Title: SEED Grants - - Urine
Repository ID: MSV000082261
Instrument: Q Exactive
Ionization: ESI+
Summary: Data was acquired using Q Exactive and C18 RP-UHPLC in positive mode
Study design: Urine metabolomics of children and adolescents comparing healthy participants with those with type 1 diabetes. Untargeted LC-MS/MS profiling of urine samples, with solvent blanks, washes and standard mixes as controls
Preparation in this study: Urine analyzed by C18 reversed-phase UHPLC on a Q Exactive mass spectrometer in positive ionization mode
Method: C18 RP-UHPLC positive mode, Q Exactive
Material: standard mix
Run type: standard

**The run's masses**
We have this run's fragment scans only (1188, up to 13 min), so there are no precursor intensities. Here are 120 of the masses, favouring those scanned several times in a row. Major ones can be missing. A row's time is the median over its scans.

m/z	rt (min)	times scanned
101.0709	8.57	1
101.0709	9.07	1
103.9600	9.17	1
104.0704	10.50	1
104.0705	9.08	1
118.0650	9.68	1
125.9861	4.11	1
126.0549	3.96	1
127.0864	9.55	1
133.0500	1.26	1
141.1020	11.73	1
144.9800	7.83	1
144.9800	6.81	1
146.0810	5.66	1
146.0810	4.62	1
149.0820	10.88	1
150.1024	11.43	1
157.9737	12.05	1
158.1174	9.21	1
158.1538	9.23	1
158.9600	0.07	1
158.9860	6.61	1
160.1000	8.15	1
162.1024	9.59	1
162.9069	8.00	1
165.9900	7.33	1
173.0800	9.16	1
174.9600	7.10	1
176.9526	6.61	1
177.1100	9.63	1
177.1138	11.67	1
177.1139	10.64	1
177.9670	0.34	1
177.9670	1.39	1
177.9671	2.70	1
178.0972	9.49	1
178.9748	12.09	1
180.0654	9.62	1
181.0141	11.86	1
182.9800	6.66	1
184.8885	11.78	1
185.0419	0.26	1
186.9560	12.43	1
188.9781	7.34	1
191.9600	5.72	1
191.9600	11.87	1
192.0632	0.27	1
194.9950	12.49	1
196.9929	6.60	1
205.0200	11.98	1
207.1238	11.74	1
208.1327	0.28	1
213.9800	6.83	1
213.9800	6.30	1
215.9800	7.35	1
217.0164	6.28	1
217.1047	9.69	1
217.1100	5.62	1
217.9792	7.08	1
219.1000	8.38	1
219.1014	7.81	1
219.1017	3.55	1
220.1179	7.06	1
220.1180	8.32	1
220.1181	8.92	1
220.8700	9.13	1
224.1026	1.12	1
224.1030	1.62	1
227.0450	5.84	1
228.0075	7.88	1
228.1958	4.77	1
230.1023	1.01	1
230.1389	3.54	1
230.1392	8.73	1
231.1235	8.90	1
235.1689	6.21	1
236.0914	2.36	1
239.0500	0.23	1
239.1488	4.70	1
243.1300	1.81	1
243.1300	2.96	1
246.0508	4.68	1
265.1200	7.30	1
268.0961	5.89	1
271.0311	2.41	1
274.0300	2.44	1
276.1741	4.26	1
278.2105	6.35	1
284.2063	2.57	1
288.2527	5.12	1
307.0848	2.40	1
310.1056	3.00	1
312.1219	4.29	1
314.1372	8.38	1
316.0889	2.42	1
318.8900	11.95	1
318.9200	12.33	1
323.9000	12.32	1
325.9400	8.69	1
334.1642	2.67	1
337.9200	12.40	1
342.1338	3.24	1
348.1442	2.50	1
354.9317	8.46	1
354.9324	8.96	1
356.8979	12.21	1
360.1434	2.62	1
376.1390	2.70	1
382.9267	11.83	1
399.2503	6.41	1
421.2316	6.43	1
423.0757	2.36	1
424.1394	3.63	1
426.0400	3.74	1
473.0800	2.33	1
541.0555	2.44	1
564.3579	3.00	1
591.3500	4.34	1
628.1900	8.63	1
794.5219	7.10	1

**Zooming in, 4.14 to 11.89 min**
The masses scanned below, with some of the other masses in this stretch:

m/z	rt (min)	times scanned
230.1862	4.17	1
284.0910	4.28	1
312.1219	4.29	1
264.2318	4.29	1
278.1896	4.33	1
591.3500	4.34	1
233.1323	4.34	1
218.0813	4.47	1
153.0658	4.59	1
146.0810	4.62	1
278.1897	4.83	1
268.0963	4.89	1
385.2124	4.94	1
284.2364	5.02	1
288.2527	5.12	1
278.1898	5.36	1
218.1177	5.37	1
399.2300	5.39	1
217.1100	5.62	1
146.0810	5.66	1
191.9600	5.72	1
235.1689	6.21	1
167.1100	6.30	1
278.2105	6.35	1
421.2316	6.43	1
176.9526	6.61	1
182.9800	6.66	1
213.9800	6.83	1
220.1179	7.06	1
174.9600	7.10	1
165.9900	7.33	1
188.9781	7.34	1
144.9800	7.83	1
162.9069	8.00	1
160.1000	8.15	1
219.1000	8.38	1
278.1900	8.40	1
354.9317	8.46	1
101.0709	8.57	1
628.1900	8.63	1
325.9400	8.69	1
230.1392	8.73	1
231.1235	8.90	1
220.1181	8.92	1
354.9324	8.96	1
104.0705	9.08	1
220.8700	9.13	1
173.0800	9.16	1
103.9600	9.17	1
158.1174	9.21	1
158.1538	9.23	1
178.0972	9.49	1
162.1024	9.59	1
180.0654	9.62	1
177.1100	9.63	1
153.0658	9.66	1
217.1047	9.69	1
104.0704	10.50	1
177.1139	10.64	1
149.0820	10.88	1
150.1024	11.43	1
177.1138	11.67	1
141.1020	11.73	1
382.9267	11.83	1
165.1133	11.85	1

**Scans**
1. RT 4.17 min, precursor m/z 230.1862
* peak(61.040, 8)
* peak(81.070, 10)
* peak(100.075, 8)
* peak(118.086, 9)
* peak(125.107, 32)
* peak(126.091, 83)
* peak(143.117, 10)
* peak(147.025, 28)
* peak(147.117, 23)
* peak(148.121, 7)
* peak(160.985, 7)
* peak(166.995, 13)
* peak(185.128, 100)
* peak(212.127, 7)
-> Best ion formula, uncertain: C11H24N3O2+. Confidence 0.57.
Peak assignments:
81.070 C6H9+
100.075 C5H10NO+
118.086 C5H12NO2+
125.107 C7H13N2+
126.091 C7H12NO+
143.117 C7H15N2O+
185.128 C9H17N2O2+

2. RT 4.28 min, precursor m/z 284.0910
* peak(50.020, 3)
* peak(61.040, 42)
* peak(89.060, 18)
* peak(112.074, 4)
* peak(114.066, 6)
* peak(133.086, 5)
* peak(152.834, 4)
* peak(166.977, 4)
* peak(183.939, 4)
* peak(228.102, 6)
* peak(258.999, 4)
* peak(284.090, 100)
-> Low-mass fragments fit 133.086 C6H13O3+, 114.066 C4H8N3O+, 89.060 C4H9O2+. Possible markers: 89.060 (polyethylene glycol unit).

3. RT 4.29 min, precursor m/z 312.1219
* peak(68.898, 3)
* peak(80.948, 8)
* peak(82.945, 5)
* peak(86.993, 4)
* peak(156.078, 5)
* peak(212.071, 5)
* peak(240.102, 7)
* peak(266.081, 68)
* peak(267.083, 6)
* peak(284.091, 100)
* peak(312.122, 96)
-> Best ion formula, uncertain: C18H18NO4+. Confidence 0.80.
Peak assignments:
212.071 C13H10NO2+
240.102 C15H14NO2+
266.081 C16H12NO3+
284.091 C16H14NO4+
312.122 precursor

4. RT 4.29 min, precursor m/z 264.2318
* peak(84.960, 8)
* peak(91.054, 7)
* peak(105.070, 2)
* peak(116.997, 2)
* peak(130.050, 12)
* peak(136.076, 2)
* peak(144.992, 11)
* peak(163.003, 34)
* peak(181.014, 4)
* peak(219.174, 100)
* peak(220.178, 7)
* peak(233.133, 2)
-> Best ion formula, uncertain: C17H30NO+. Confidence 0.85.
Peak assignments:
91.054 C7H7+
219.174 C15H23O+

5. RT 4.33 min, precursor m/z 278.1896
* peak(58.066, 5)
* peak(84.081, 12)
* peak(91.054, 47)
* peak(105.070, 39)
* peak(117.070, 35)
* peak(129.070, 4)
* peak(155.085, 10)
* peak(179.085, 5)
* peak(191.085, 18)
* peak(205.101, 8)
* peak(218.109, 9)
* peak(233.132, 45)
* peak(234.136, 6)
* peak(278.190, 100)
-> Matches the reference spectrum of Amitriptyline. Formula C20H23N, ion [M+H]+, structure CN(C)CCC=C1c2ccccc2CCc2ccccc21. Belongs to Dibenzocycloheptenes.
Peak assignments:
58.066 C3H8N+ dimethyliminium
84.081 C5H10N+
91.054 C7H7+ benzyl/tropylium
105.070 C8H9+
117.070 C9H9+
129.070 C10H9+
155.085 C12H11+
179.085 C14H11+
191.085 C15H11+
205.101 C16H13+
218.109 C17H14+•
233.132 C18H17+
278.190 precursor

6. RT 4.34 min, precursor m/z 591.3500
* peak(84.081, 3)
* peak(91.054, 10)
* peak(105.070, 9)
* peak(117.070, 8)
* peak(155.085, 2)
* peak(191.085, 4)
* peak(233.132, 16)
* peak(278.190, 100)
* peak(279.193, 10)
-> Low-mass fragments fit 117.070 C9H9+, 105.070 C8H9+, 91.054 C7H7+.

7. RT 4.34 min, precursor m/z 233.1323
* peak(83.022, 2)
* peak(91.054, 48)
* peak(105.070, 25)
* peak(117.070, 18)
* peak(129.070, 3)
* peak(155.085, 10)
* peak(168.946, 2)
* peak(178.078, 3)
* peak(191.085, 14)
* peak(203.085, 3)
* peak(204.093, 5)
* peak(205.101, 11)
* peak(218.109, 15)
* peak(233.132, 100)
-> Ion formula C18H17+; adduct and structure open. Confidence 1.00.
Peak assignments:
91.054 C7H7+
105.070 C8H9+
117.070 C9H9+
129.070 C10H9+
155.085 C12H11+
191.085 C15H11+
203.085 C16H11+
205.101 C16H13+
218.109 C17H14+•
233.132 precursor

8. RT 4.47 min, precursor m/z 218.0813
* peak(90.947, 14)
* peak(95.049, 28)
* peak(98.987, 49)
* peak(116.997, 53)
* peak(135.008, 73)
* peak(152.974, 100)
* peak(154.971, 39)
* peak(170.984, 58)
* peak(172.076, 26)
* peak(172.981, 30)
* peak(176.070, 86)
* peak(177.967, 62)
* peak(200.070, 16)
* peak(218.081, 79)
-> Neutral losses: H2O to 200.070, C2H2O to 176.070, CH2O2 to 172.076. Low-mass fragments fit 95.049 C6H7O+.

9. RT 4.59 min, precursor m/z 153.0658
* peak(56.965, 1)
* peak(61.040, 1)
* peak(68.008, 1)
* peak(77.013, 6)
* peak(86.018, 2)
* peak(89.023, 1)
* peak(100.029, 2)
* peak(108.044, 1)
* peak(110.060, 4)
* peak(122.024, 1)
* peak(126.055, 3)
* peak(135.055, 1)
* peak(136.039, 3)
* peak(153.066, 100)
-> Likely N1-Methyl-2-pyridone-5-carboxamide, Cn1cc(C(N)=O)ccc1=O (C7H8N2O2, [M+H]+). Confidence 0.86.
Peak assignments:
77.013 C4HN2+
108.044 C6H6NO+
110.060 C6H8NO+
122.024 C6H4NO2+
126.055 C6H8NO2+
135.055 C7H7N2O+
136.039 C7H6NO2+
153.066 precursor
Ranked candidates for C7H8N2O2 [M+H]+:
N1-Methyl-2-pyridone-5-carboxamide, Cn1cc(C(N)=O)ccc1=O, p=0.86
something else, p=0.14

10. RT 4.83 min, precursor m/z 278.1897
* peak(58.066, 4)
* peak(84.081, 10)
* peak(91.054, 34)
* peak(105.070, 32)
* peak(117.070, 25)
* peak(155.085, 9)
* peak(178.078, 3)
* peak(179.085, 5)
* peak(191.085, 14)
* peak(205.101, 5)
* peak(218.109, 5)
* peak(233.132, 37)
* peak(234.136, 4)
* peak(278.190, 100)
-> [M+H]+, C20H23N, CN(C)CCC=C1c2ccccc2CCc2ccccc21, Amitriptyline [level 2].
Peak assignments:
58.066 C3H8N+ dimethyliminium
84.081 C5H10N+
91.054 C7H7+ benzyl/tropylium
105.070 C8H9+
117.070 C9H9+
155.085 C12H11+
179.085 C14H11+
191.085 C15H11+
205.101 C16H13+
218.109 C17H14+•
233.132 C18H17+
278.190 precursor

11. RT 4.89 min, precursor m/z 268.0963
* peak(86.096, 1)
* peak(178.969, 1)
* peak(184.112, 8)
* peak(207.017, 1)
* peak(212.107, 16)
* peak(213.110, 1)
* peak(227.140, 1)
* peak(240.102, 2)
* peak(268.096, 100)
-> Ion formula C16H14NO3+; adduct and structure open. Confidence 0.99. Class: Coumarins and derivatives.
Peak assignments:
184.112 C13H14N+
212.107 C14H14NO+
240.102 C15H14NO2+
268.096 precursor

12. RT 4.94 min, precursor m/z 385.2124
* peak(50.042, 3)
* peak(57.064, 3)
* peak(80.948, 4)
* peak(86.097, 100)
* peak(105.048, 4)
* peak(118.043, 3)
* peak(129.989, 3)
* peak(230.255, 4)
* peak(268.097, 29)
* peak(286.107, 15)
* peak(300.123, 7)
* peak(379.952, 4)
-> Formula candidates: C22H29N2O4+ 0.20. Low-mass fragments fit 86.097 C5H12N+. Possible markers: 86.097 (leucine or isoleucine immonium).

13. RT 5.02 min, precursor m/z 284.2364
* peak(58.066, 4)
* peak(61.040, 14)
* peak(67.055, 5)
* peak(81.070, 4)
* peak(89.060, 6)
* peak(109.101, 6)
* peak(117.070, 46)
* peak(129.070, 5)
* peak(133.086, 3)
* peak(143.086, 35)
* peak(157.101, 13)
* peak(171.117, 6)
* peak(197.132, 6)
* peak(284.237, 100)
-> Ion formula C20H30N+; adduct and structure open. Confidence 1.00.
Peak assignments:
58.066 C3H8N+
67.055 C5H7+
81.070 C6H9+
109.101 C8H13+
117.070 C9H9+
129.070 C10H9+
143.086 C11H11+
157.101 C12H13+
171.117 C13H15+
197.132 C15H17+
284.237 precursor

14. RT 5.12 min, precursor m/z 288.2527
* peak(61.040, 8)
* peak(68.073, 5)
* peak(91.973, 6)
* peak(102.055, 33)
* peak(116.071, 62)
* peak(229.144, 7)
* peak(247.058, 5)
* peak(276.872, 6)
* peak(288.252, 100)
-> Ion formula C16H34NO3+; adduct and structure open. Confidence 0.98.
Peak assignments:
102.055 C4H8NO2+
116.071 C5H10NO2+
288.252 precursor

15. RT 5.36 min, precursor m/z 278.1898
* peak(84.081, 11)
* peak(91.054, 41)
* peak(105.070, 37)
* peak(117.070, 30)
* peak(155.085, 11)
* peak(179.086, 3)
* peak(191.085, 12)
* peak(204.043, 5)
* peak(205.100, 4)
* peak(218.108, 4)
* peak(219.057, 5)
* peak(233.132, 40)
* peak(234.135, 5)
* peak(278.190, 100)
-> Ion formula C20H24N+; adduct and structure open. Confidence 1.00.
Peak assignments:
84.081 C5H10N+
91.054 C7H7+
105.070 C8H9+
117.070 C9H9+
155.085 C12H11+
179.086 C14H11+
191.085 C15H11+
233.132 C18H17+
278.190 precursor

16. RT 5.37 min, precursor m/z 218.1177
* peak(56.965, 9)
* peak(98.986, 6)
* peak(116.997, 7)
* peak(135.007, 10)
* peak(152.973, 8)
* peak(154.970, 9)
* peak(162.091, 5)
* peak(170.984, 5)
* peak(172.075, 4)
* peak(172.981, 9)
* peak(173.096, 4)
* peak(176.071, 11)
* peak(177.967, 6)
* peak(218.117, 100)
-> Neutral losses: C3H6 to 176.071, CH3NO to 173.096, C2H6O to 172.075.

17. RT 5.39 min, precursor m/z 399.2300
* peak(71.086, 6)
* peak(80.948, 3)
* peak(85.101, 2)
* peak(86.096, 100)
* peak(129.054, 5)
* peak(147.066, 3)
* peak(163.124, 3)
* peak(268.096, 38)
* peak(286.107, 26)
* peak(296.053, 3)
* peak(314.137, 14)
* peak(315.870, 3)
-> Best ion formula, uncertain: C20H35N2O4S+. This ion alone may not settle the call. Confidence 0.70.
Peak assignments:
71.086 C5H11+
86.096 C5H12N+
129.054 C6H9O3+

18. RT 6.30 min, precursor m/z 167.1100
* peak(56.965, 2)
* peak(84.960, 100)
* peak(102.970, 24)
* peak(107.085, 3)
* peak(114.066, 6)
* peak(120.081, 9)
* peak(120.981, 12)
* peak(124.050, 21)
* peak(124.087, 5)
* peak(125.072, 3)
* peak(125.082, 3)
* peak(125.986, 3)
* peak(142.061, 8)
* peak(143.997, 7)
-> Unassigned.

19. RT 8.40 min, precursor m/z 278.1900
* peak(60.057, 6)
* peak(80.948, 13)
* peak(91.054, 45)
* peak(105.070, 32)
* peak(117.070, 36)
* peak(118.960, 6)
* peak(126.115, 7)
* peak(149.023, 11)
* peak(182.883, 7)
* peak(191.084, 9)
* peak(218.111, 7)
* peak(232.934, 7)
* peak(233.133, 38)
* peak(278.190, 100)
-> Ion formula C20H24N+; adduct and structure open. Confidence 0.98. Class: Dibenzocycloheptenes. This scan alone may not settle the call.
Peak assignments:
91.054 C7H7+
105.070 C8H9+
117.070 C9H9+
233.133 C18H17+
278.190 precursor

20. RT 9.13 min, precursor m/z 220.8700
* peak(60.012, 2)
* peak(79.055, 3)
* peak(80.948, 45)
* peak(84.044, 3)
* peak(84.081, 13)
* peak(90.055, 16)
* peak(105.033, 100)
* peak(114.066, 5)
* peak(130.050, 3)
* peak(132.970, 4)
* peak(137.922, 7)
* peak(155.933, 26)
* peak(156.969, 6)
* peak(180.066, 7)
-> Likely inorganic or metal-containing ion. Confidence 0.80.

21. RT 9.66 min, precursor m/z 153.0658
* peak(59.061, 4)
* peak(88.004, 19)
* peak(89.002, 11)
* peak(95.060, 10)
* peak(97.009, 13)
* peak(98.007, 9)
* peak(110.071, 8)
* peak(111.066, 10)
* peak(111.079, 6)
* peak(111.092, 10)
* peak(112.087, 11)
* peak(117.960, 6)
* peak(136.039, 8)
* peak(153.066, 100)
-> Likely formula C7H8N2O2 ([M+H]+, ion C7H9N2O2+).

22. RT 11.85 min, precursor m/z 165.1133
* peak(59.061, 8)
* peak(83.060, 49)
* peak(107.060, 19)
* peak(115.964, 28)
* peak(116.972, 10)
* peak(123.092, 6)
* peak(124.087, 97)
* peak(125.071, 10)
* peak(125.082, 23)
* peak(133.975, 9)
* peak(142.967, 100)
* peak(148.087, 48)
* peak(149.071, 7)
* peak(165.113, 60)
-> Best ion formula, uncertain: C8H13N4+. Confidence 0.80.
Peak assignments:
59.061 C2H7N2+
83.060 C4H7N2+
107.060 C6H7N2+
123.092 C7H11N2+
124.087 C6H10N3+
125.082 C5H9N4+
148.087 C8H10N3+
165.113 precursor

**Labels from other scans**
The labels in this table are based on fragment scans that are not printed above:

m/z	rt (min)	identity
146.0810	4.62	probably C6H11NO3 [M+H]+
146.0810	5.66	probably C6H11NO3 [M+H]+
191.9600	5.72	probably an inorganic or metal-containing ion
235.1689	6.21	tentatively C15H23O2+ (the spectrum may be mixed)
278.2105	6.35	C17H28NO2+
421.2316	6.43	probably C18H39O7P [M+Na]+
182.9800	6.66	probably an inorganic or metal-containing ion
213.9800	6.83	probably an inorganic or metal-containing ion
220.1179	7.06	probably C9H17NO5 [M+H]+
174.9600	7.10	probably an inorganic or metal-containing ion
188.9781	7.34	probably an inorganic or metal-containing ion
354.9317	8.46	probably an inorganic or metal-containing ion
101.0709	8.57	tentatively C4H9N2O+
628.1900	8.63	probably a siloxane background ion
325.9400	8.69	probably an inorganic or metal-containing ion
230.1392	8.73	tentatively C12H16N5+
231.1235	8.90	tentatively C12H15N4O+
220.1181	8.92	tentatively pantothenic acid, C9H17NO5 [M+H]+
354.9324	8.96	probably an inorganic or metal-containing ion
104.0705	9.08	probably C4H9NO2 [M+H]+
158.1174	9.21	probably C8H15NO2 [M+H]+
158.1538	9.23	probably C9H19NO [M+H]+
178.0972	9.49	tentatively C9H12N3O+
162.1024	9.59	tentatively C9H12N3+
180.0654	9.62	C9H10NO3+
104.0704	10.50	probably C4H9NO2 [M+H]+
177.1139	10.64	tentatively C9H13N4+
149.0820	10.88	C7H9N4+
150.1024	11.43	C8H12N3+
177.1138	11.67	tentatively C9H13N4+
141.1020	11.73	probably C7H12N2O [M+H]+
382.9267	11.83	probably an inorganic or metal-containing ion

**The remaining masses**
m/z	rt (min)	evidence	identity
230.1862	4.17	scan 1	tentatively C11H24N3O2+
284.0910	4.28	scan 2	not assigned
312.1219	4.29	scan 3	tentatively C18H18NO4+
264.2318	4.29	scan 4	tentatively C17H30NO+
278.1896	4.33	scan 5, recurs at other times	putatively Amitriptyline, C20H23N [M+H]+ (perhaps background, or a peak's tail)
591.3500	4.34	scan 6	not assigned
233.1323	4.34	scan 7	C18H17+
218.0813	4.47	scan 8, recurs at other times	not assigned (perhaps background, or a peak's tail)
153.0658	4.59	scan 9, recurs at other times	likely N1-Methyl-2-pyridone-5-carboxamide, C7H8N2O2 [M+H]+ (perhaps background, or a peak's tail)
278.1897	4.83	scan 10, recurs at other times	putatively Amitriptyline, C20H23N [M+H]+ (perhaps background, or a peak's tail)
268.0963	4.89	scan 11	C16H14NO3+
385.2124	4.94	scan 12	not assigned
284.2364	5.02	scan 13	C20H30N+
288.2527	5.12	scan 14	C16H34NO3+
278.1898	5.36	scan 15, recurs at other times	C20H24N+ (perhaps background, or a peak's tail)
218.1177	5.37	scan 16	not assigned
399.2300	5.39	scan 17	tentatively C20H35N2O4S+
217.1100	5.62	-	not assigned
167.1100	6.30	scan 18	not assigned
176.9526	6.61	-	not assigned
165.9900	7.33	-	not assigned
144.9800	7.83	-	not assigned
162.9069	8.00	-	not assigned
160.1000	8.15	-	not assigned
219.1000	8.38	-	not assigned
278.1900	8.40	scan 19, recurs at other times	probably C20H24N+ (perhaps background, or a peak's tail)
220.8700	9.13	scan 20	probably an inorganic or metal-containing ion
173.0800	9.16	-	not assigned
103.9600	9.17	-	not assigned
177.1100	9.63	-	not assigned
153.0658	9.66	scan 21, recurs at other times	probably C7H8N2O2 [M+H]+ (perhaps background, or a peak's tail)
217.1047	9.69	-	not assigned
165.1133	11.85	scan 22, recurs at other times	tentatively C8H13N4+ (perhaps background, or a peak's tail)